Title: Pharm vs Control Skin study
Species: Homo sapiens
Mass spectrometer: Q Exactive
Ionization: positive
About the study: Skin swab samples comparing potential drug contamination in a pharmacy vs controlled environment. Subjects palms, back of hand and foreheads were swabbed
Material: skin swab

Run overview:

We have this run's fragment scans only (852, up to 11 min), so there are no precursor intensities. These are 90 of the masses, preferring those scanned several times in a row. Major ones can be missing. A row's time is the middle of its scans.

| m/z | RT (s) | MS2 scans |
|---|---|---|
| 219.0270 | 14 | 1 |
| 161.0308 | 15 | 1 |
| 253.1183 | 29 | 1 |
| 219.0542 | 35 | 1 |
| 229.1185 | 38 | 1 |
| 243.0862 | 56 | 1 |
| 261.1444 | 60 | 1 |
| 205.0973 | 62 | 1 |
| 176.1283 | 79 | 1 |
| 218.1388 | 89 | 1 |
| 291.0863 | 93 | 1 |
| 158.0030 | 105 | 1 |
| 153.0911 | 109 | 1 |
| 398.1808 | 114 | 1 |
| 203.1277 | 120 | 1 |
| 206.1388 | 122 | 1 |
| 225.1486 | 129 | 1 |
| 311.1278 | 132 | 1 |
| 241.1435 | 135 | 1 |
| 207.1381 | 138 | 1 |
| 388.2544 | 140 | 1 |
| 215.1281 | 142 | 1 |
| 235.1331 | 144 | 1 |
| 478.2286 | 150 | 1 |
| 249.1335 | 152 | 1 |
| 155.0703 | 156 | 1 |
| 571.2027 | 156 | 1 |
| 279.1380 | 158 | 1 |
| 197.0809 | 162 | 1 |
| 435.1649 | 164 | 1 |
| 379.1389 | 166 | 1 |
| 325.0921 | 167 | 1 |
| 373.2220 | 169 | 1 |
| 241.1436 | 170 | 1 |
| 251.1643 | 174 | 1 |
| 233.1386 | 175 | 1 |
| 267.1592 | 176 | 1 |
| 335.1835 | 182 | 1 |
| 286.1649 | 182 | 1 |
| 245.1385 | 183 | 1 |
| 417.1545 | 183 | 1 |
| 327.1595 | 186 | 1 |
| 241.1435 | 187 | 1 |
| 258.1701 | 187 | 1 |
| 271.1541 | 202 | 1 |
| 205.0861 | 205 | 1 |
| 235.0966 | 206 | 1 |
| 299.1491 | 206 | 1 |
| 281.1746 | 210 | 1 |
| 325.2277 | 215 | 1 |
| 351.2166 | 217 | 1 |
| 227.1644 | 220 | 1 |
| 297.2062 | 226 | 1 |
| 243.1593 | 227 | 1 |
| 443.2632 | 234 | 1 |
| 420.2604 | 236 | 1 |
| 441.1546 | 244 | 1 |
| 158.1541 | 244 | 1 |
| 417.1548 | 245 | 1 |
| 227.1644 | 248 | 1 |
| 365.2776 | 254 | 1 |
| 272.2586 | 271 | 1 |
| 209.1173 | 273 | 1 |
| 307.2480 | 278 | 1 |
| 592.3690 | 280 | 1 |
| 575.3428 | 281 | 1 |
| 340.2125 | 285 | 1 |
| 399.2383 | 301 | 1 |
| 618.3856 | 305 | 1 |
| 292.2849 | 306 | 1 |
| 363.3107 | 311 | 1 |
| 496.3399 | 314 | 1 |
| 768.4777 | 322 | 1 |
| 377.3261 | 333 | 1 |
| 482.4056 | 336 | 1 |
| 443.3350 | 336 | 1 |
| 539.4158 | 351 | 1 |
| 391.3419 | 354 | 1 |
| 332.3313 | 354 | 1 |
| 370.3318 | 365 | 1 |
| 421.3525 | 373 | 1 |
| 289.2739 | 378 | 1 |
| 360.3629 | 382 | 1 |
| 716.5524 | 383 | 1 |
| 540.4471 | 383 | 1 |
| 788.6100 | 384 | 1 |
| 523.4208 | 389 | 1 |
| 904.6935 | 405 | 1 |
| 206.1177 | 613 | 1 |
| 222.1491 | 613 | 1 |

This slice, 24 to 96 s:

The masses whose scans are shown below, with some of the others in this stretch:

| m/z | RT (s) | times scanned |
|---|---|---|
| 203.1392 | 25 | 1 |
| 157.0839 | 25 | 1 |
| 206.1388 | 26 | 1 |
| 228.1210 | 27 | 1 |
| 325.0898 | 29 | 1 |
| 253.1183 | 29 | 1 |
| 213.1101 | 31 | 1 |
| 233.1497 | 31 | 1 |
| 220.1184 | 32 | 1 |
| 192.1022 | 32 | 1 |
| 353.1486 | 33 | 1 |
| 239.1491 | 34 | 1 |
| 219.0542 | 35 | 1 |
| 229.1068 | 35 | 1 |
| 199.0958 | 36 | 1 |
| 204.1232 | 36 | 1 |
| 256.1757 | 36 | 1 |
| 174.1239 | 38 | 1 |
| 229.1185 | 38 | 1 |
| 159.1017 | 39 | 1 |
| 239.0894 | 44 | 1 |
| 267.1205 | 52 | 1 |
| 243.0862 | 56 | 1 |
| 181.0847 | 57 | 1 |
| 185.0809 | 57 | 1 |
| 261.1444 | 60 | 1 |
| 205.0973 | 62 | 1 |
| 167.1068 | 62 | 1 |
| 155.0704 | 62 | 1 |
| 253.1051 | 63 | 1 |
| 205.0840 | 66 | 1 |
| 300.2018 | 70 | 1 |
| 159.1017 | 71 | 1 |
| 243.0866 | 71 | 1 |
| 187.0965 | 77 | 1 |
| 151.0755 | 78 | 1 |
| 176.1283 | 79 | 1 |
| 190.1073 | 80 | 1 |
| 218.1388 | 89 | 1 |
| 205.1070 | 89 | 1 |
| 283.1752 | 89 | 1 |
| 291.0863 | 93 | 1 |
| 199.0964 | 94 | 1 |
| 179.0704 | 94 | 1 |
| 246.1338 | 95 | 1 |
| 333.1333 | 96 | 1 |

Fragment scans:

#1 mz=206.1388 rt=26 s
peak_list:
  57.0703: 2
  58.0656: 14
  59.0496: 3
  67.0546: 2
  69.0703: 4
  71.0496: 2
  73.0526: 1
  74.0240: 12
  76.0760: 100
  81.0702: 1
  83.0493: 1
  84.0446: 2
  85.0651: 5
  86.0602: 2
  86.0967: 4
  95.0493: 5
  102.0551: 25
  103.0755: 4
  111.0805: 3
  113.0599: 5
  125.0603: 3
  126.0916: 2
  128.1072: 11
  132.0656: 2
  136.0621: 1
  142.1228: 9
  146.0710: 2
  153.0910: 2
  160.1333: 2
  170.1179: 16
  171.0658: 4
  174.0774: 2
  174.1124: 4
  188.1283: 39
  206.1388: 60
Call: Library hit: Dexpanthenol; C9H19NO4; [M+H]+; CC(C)(CO)C(O)C(=O)NCCCO. Compound class: Fatty Acyls.
Annotated peaks: 206.1388 C9H20NO4+ (precursor) | 188.1283 C9H18NO3+ (H2O lost) | 170.1179 C9H16NO2+ (2 H2O lost) | 142.1228 C8H16NO+ (CH2O2 + H2O lost) | 126.0916 C7H12NO+ | 113.0599 C6H9O2+ | 103.0755 C5H11O2+ from *C(O)C(C)(C)CO | 102.0551 C4H8NO2+ from *C(=O)NCCCO | 95.0493 C6H7O+ | 86.0602 C4H8NO+ | 85.0651 C5H9O+ | 84.0446 C4H6NO+ | 83.0493 C5H7O+ | 76.0760 C3H10NO+ | 74.0240 C2H4NO2+ | 69.0703 C5H9+ | 67.0546 C5H7+ | 59.0496 C3H7O+ | 58.0656 C3H8N+ | 57.0703 C4H9+

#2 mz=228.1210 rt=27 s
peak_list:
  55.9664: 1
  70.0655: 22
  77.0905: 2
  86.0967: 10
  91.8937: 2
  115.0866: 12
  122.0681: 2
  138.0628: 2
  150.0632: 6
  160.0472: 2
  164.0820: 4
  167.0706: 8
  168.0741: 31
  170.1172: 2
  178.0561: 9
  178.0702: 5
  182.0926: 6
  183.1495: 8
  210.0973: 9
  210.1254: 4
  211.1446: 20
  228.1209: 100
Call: Appears at about the same time as scan 1, and together they fit one molecule, C9H19NO4, as [M+H]+ there and [M+Na]+ here. So this ion is probably C9H19NNaO4+.

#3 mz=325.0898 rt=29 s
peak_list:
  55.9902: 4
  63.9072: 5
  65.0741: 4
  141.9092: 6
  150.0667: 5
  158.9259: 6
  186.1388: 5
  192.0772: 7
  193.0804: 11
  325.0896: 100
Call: Ion formula C13H18NaO8+; adduct and structure open. This ion alone may not settle the call.

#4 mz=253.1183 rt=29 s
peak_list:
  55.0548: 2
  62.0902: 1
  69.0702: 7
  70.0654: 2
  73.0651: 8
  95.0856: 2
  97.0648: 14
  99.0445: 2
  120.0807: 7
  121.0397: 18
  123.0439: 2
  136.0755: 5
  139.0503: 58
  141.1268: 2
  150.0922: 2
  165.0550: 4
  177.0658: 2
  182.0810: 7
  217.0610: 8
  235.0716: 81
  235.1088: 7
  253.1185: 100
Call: Likely formula C12H16N2O4 ([M+H]+, ion C12H17N2O4+). (p = 0.94).
Annotated peaks: 253.1185 C12H17N2O4+ (precursor) | 235.1088 C12H15N2O3+ (H2O lost) | 182.0810 C9H12NO3+ (C3H5NO lost) | 165.0550 C9H9O3+ (C3H8N2O lost) | 139.0503 C6H7N2O2+ | 136.0755 C8H10NO+ | 121.0397 C6H5N2O+ | 120.0807 C8H10N+ | 97.0648 C6H9O+ | 73.0651 C4H9O+ | 69.0702 C5H9+

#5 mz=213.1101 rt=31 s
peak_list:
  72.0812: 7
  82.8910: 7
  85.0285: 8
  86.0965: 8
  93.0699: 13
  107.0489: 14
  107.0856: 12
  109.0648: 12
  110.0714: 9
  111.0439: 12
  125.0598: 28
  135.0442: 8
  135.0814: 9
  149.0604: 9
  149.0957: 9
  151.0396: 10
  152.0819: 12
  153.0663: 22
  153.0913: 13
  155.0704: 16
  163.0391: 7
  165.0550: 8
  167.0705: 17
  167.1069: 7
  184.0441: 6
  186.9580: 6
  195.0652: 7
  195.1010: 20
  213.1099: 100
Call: Small ions: 167.0705 C9H11O3+, 155.0704 C8H11O3+, 153.0663 C7H9N2O2+, 152.0819 C7H10N3O+, 111.0439 C6H7O2+, 110.0714 C5H8N3+, 107.0489 C7H7O+, 72.0812 C4H10N+. Possible markers: 110.0714 (histidine immonium).

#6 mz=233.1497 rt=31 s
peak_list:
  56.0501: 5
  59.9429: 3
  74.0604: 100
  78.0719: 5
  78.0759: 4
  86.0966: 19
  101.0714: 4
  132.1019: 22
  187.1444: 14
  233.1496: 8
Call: Likely formula C10H20N2O4 ([M+H]+, ion C10H21N2O4+). (p = 0.98). Likely class: Carboxylic acids and derivatives.
Annotated peaks: 233.1496 C10H21N2O4+ (precursor) | 187.1444 C9H19N2O2+ (CH2O2 lost) | 132.1019 C6H14NO2+ | 101.0714 C4H9N2O+ | 86.0966 C5H12N+ | 74.0604 C3H8NO+ | 56.0501 C3H6N+

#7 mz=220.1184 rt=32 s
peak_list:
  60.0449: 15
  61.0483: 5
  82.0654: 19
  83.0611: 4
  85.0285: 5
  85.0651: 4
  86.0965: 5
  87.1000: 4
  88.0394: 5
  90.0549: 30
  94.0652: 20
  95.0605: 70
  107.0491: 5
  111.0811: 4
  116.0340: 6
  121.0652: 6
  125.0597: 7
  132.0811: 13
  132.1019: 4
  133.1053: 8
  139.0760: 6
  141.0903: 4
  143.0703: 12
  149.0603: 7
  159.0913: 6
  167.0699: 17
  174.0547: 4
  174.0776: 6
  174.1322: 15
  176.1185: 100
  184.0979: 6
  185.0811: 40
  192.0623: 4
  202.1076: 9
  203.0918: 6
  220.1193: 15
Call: Ion formula C9H18NO5+; adduct and structure open. A better scan would help confirm this. Much of the strong signal is not assigned to this ion.

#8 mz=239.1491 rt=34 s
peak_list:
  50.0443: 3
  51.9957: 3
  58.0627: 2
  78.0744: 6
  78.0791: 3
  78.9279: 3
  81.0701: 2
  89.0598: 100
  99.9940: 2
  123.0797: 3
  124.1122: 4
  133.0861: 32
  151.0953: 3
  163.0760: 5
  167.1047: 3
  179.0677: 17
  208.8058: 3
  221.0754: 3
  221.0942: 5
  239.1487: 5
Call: [M+H]+ of C10H22O6, probably pentaethylene glycol, OCCOCCOCCOCCOCCO. (p = 0.77).
Chance of each structure for C10H22O6 [M+H]+: pentaethylene glycol, OCCOCCOCCOCCOCCO (77%) | none of these (23%)
Annotated peaks: 239.1487 C10H23O6+ (precursor) | 133.0861 C6H13O3+ from *CCOCCOCCO | 89.0598 C4H9O2+ from *CCOCCO

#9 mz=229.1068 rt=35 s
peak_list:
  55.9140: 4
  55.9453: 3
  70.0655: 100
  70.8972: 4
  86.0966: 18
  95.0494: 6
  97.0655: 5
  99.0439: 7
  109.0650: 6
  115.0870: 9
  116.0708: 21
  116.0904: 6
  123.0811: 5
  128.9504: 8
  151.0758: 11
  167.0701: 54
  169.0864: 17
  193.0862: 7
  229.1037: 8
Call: Losses from the precursor: C2H4O2 to 169.0864. Small ions: 169.0864 C9H13O3+, 151.0758 C9H11O2+, 109.0650 C7H9O+, 99.0439 C5H7O2+, 95.0494 C6H7O+, 86.0966 C5H12N+, 70.0655 C4H8N+. Possible markers: 86.0966 (leucine or isoleucine immonium), 70.0655 (proline immonium).

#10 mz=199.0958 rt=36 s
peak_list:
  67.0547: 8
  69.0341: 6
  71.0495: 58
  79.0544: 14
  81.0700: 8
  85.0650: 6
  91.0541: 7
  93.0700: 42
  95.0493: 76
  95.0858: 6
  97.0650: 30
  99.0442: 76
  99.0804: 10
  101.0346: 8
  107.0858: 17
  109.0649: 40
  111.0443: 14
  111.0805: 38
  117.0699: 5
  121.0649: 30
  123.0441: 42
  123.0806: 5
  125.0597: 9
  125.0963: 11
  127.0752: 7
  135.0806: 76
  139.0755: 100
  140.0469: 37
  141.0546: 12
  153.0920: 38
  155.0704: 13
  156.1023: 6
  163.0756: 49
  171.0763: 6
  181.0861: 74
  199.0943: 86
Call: Losses from the precursor: H2O to 181.0861, 2 H2O to 163.0756, C2H4O2 to 139.0755, CH2O2 + H2O to 135.0806. Small ions: 171.0763 C7H11N2O3+, 155.0704 C8H11O3+, 141.0546 C7H9O3+, 139.0755 C8H11O2+, 135.0806 C9H11O+, 127.0752 C7H11O2+, 125.0963 C8H13O+, 125.0597 C7H9O2+, 123.0806 C8H11O+, 123.0441 C7H7O2+, 121.0649 C8H9O+, 111.0805 C7H11O+, 111.0443 C6H7O2+, 109.0649 C7H9O+, 107.0858 C8H11+, 99.0804 C6H11O+, 99.0442 C5H7O2+, 97.0650 C6H9O+, 95.0858 C7H11+, 95.0493 C6H7O+, 93.0700 C7H9+, 91.0541 C7H7+, 85.0650 C5H9O+, 81.0700 C6H9+, 79.0544 C6H7+, 71.0495 C4H7O+, 67.0547 C5H7+.

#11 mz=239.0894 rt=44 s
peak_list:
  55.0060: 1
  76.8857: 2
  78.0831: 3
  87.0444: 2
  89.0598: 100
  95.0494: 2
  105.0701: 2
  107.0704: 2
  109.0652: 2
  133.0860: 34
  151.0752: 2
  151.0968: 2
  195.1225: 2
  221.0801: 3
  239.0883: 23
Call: Likely formula C10H16O5 ([M+Na]+, ion C10H16NaO5+). A better scan would help confirm this. (p = 0.87).
Annotated peaks: 239.0883 C10H16NaO5+ (precursor) | 133.0860 C6H13O3+ | 89.0598 C4H9O2+

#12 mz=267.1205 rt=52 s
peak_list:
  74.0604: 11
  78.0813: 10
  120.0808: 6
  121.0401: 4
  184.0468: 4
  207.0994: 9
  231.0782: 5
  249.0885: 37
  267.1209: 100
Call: Losses from the precursor: C2H4O2 to 207.0994. Small ions: 120.0808 C8H10N+, 74.0604 C3H8NO+. Possible markers: 120.0808 (phenylalanine immonium).

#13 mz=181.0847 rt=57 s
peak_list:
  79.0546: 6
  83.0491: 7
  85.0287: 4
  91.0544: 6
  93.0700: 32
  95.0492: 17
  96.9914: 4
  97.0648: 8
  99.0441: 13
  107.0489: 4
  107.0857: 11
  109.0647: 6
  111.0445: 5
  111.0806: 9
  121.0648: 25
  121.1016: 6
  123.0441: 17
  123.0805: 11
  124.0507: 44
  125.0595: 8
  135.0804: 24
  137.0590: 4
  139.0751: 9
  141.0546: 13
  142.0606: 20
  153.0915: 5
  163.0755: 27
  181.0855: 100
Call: Best ion formula, uncertain: C10H13O3+. (p = 0.85).
Annotated peaks: 181.0855 C10H13O3+ (precursor) | 163.0755 C10H11O2+ (H2O lost) | 153.0915 C9H13O2+ (CO lost) | 141.0546 C7H9O3+ (C3H4 lost) | 139.0751 C8H11O2+ (C2H2O lost) | 137.0590 C8H9O2+ (C2H4O lost) | 135.0804 C9H11O+ (CH2O2 lost) | 125.0595 C7H9O2+ (C3H4O lost) | 123.0805 C8H11O+ (C2H2O2 lost) | 123.0441 C7H7O2+ (C3H6O lost) | 121.0648 C8H9O+ (C2H4O2 lost) | 111.0806 C7H11O+ (C3H2O2 lost) | 111.0445 C6H7O2+ (C4H6O lost) | 109.0647 C7H9O+ (C3H4O2 lost) | 107.0857 C8H11+ (C2H2O3 lost) | 107.0489 C7H7O+ (C3H6O2 lost) | 99.0441 C5H7O2+ (C5H6O lost) | 97.0648 C6H9O+ (C4H4O2 lost) | 96.9914 C4HO3+ (C6H12 lost) | 95.0492 C6H7O+ (C4H6O2 lost) | 93.0700 C7H9+ (C3H4O3 lost) | 91.0544 C7H7+ (C3H6O3 lost) | 85.0287 C4H5O2+ (C6H8O lost) | 83.0491 C5H7O+ (C5H6O2 lost) | 79.0546 C6H7+

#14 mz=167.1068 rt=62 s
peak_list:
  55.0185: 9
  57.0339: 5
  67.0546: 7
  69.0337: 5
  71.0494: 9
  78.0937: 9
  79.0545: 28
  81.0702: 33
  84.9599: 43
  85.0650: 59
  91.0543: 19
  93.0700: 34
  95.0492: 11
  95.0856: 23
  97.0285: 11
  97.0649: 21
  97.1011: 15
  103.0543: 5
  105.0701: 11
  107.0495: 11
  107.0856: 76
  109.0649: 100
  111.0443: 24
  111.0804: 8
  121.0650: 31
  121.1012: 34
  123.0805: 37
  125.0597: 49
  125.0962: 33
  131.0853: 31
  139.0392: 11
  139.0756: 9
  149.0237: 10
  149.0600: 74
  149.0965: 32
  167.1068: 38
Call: Likely formula C10H14O2 ([M+H]+, ion C10H15O2+). (p = 0.85).
Annotated peaks: 167.1068 C10H15O2+ (precursor) | 149.0965 C10H13O+ (H2O lost) | 139.0756 C8H11O2+ (C2H4 lost) | 131.0853 C10H11+ (2 H2O lost) | 125.0962 C8H13O+ (C2H2O lost) | 125.0597 C7H9O2+ (C3H6 lost) | 123.0805 C8H11O+ (C2H4O lost) | 121.1012 C9H13+ (CH2O2 lost) | 121.0650 C8H9O+ (C2H6O lost) | 111.0804 C7H11O+ (C3H4O lost) | 111.0443 C6H7O2+ (C4H8 lost) | 109.0649 C7H9O+ (C3H6O lost) | 107.0856 C8H11+ (C2H4O2 lost) | 107.0495 C7H7O+ (C3H8O lost) | 105.0701 C8H9+ (C2H6O2 lost) | 103.0543 C8H7+ | 97.1011 C7H13+ (C3H2O2 lost) | 97.0649 C6H9O+ (C4H6O lost) | 97.0285 C5H5O2+ (C5H10 lost) | 95.0856 C7H11+ (C3H4O2 lost) | 95.0492 C6H7O+ (C4H8O lost) | 93.0700 C7H9+ (C3H6O2 lost) | 91.0543 C7H7+ (C3H8O2 lost) | 85.0650 C5H9O+ (C5H6O lost) | 81.0702 C6H9+ (C4H6O2 lost) | 79.0545 C6H7+ (C4H8O2 lost) | 71.0494 C4H7O+ (C6H8O lost) | 69.0337 C4H5O+ (C6H10O lost) | 67.0546 C5H7+ | 57.0339 C3H5O+ | 55.0185 C3H3O+

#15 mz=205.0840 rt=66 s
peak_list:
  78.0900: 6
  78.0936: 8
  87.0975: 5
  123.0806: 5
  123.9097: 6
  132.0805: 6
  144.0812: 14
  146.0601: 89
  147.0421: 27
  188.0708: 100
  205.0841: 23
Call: Best ion formula, uncertain: C10H14NaO3+. This ion alone may not settle the call. Much of the strong signal is not assigned to this ion.

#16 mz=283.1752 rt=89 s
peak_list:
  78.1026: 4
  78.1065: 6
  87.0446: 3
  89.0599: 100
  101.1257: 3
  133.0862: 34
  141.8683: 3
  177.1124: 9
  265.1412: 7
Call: [M+H]+ of C12H26O7, probably Hexaethylene glycol, OCCOCCOCCOCCOCCOCCO. (p = 0.82). Likely class: Organooxygen compounds.
Chance of each structure for C12H26O7 [M+H]+: Hexaethylene glycol, OCCOCCOCCOCCOCCOCCO (82%) | none of these (18%)
Annotated peaks: 177.1124 C8H17O4+ from *CCOCCOCCOCCO | 133.0862 C6H13O3+ from *CCOCCOCCO | 89.0599 C4H9O2+ from *CCOCCO

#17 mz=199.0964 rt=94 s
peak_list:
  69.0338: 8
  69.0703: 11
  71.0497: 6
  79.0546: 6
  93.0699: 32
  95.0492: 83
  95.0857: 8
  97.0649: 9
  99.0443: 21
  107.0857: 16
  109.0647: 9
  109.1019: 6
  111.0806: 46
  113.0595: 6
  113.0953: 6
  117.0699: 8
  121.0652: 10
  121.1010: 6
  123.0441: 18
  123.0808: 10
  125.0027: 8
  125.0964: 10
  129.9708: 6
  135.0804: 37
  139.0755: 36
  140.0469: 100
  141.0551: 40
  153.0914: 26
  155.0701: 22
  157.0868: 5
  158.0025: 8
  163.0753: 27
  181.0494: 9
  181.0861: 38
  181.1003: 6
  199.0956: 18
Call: Likely formula C10H14O4 ([M+H]+, ion C10H15O4+). A better scan would help confirm this. (p = 0.81).
Annotated peaks: 199.0956 C10H15O4+ (precursor) | 181.0861 C10H13O3+ (H2O lost) | 163.0753 C10H11O2+ (2 H2O lost) | 157.0868 C8H13O3+ (C2H2O lost) | 155.0701 C8H11O3+ (C2H4O lost) | 153.0914 C9H13O2+ (CH2O2 lost) | 141.0551 C7H9O3+ (C3H6O lost) | 140.0469 C7H8O3+• | 139.0755 C8H11O2+ (C2H4O2 lost) | 135.0804 C9H11O+ (CH2O2 + H2O lost) | 125.0964 C8H13O+ (C2H2O3 lost) | 123.0808 C8H11O+ (C2H4O3 lost) | 123.0441 C7H7O2+ (C3H8O2 lost) | 121.1010 C9H13+ (CH2O4 lost) | 121.0652 C8H9O+ (C2H6O3 lost) | 117.0699 C9H9+ | 113.0953 C7H13O+ (C3H2O3 lost) | 113.0595 C6H9O2+ (C4H6O2 lost) | 111.0806 C7H11O+ (C3H4O3 lost) | 109.1019 C8H13+ (C2H2O4 lost) | 109.0647 C7H9O+ (C3H6O3 lost) | 107.0857 C8H11+ (C2H4O4 lost) | 99.0443 C5H7O2+ | 97.0649 C6H9O+ | 95.0857 C7H11+ | 95.0492 C6H7O+ | 93.0699 C7H9+ | 79.0546 C6H7+ | 71.0497 C4H7O+ | 69.0703 C5H9+ | 69.0338 C4H5O+

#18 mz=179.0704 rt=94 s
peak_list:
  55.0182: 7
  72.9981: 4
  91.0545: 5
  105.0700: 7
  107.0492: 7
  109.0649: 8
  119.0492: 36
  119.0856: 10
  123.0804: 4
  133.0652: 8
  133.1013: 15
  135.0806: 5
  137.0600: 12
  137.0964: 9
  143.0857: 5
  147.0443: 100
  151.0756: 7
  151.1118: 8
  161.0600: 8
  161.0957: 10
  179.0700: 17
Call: [M+H]+ of C10H10O3; a weak lead is Methyl 4-hydroxycinnamate, COC(=O)C=Cc1ccc(O)cc1 or something close to it. (p = 0.53).
Chance of each structure for C10H10O3 [M+H]+: Methyl 4-hydroxycinnamate, COC(=O)C=Cc1ccc(O)cc1 (39%) | Coniferyl aldehyde, COc1cc(C=CC=O)ccc1O (7%) | none of these (54%)
Annotated peaks: 179.0700 C10H11O3+ (precursor) | 161.0600 C10H9O2+ (H2O lost) | 151.0756 C9H11O2+ (CO lost) | 147.0443 C9H7O2+ (CH4O lost) | 137.0600 C8H9O2+ (C2H2O lost) | 135.0806 C9H11O+ (CO2 lost) | 133.0652 C9H9O+ (CH2O2 lost) | 123.0804 C8H11O+ (C2O2 lost) | 119.0492 C8H7O+ (C2H4O2 lost) | 109.0649 C7H9O+ (C3H2O2 lost) | 107.0492 C7H7O+ (C3H4O2 lost) | 105.0700 C8H9+ (C2H2O3 lost) | 91.0545 C7H7+ (C3H4O3 lost) | 55.0182 C3H3O+

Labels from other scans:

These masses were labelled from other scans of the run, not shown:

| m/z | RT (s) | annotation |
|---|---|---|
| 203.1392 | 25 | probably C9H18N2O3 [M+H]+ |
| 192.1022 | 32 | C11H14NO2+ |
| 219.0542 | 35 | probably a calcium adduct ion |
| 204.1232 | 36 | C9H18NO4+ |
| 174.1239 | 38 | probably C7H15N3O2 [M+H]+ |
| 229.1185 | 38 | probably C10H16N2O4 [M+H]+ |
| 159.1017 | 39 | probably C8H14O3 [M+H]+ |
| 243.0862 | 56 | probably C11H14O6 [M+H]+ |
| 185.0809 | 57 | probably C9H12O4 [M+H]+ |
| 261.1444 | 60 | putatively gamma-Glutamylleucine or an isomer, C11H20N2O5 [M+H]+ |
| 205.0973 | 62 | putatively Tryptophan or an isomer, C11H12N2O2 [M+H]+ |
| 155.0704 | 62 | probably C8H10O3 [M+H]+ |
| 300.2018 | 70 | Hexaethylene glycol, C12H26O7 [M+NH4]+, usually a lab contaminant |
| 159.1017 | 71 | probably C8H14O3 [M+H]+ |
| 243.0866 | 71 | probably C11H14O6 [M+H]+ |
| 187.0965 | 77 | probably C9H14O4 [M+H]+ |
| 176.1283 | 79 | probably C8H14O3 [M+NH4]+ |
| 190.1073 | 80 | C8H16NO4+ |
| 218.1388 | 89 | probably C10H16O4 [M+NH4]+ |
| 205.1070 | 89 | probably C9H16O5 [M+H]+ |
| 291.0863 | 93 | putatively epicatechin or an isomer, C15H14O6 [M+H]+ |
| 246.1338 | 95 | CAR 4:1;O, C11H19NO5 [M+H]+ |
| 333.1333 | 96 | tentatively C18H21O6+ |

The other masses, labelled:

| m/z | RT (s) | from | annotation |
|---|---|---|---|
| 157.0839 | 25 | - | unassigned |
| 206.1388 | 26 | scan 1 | putatively Dexpanthenol, C9H19NO4 [M+H]+ |
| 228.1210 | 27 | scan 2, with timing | probably [M+Na]+ of the molecule that gives 206.1388 (putatively Dexpanthenol) |
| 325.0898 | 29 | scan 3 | probably C13H18NaO8+ |
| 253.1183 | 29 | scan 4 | probably C12H16N2O4 [M+H]+ |
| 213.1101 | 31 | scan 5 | unassigned |
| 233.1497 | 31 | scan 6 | probably C10H20N2O4 [M+H]+ |
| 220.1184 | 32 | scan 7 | probably C9H18NO5+ (the spectrum may be mixed) |
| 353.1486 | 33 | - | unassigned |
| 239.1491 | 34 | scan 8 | likely pentaethylene glycol, C10H22O6 [M+H]+, usually a lab contaminant |
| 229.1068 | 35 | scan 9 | unassigned |
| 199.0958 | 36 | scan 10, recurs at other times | unassigned (perhaps background, or a peak's tail) |
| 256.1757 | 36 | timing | probably [M+NH4]+ of the molecule that gives 239.1491 (likely pentaethylene glycol), usually a lab contaminant |
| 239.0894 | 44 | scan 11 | probably C10H16O5 [M+Na]+ |
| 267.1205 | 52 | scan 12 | unassigned |
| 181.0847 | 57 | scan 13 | tentatively C10H13O3+ |
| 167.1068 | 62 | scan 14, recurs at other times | probably C10H14O2 [M+H]+ (perhaps background, or a peak's tail) |
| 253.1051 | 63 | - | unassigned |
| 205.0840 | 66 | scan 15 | tentatively C10H14NaO3+ (the spectrum may be mixed) |
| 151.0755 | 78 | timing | probably [M+H-2H2O]+ of the molecule that gives 187.0965 (C9H14O4) |
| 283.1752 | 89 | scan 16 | likely Hexaethylene glycol, C12H26O7 [M+H]+, usually a lab contaminant |
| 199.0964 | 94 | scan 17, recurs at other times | probably C10H14O4 [M+H]+ (perhaps background, or a peak's tail) |
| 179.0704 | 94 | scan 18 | tentatively Methyl 4-hydroxycinnamate or an isomer, C10H10O3 [M+H]+ |

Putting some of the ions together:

- At 26 s, 2 masses probably come from one molecule, putatively Dexpanthenol (C9H19NO4): 206.1388 [M+H]+ and 228.1210 [M+Na]+.
- At 34 s, 2 masses probably come from one molecule, likely pentaethylene glycol (C10H22O6), usually a lab contaminant: 239.1491 [M+H]+ and 256.1757 [M+NH4]+.
- At 77 s, 2 masses probably come from one molecule, C9H14O4: 187.0965 [M+H]+ and 151.0755 [M+H-2H2O]+.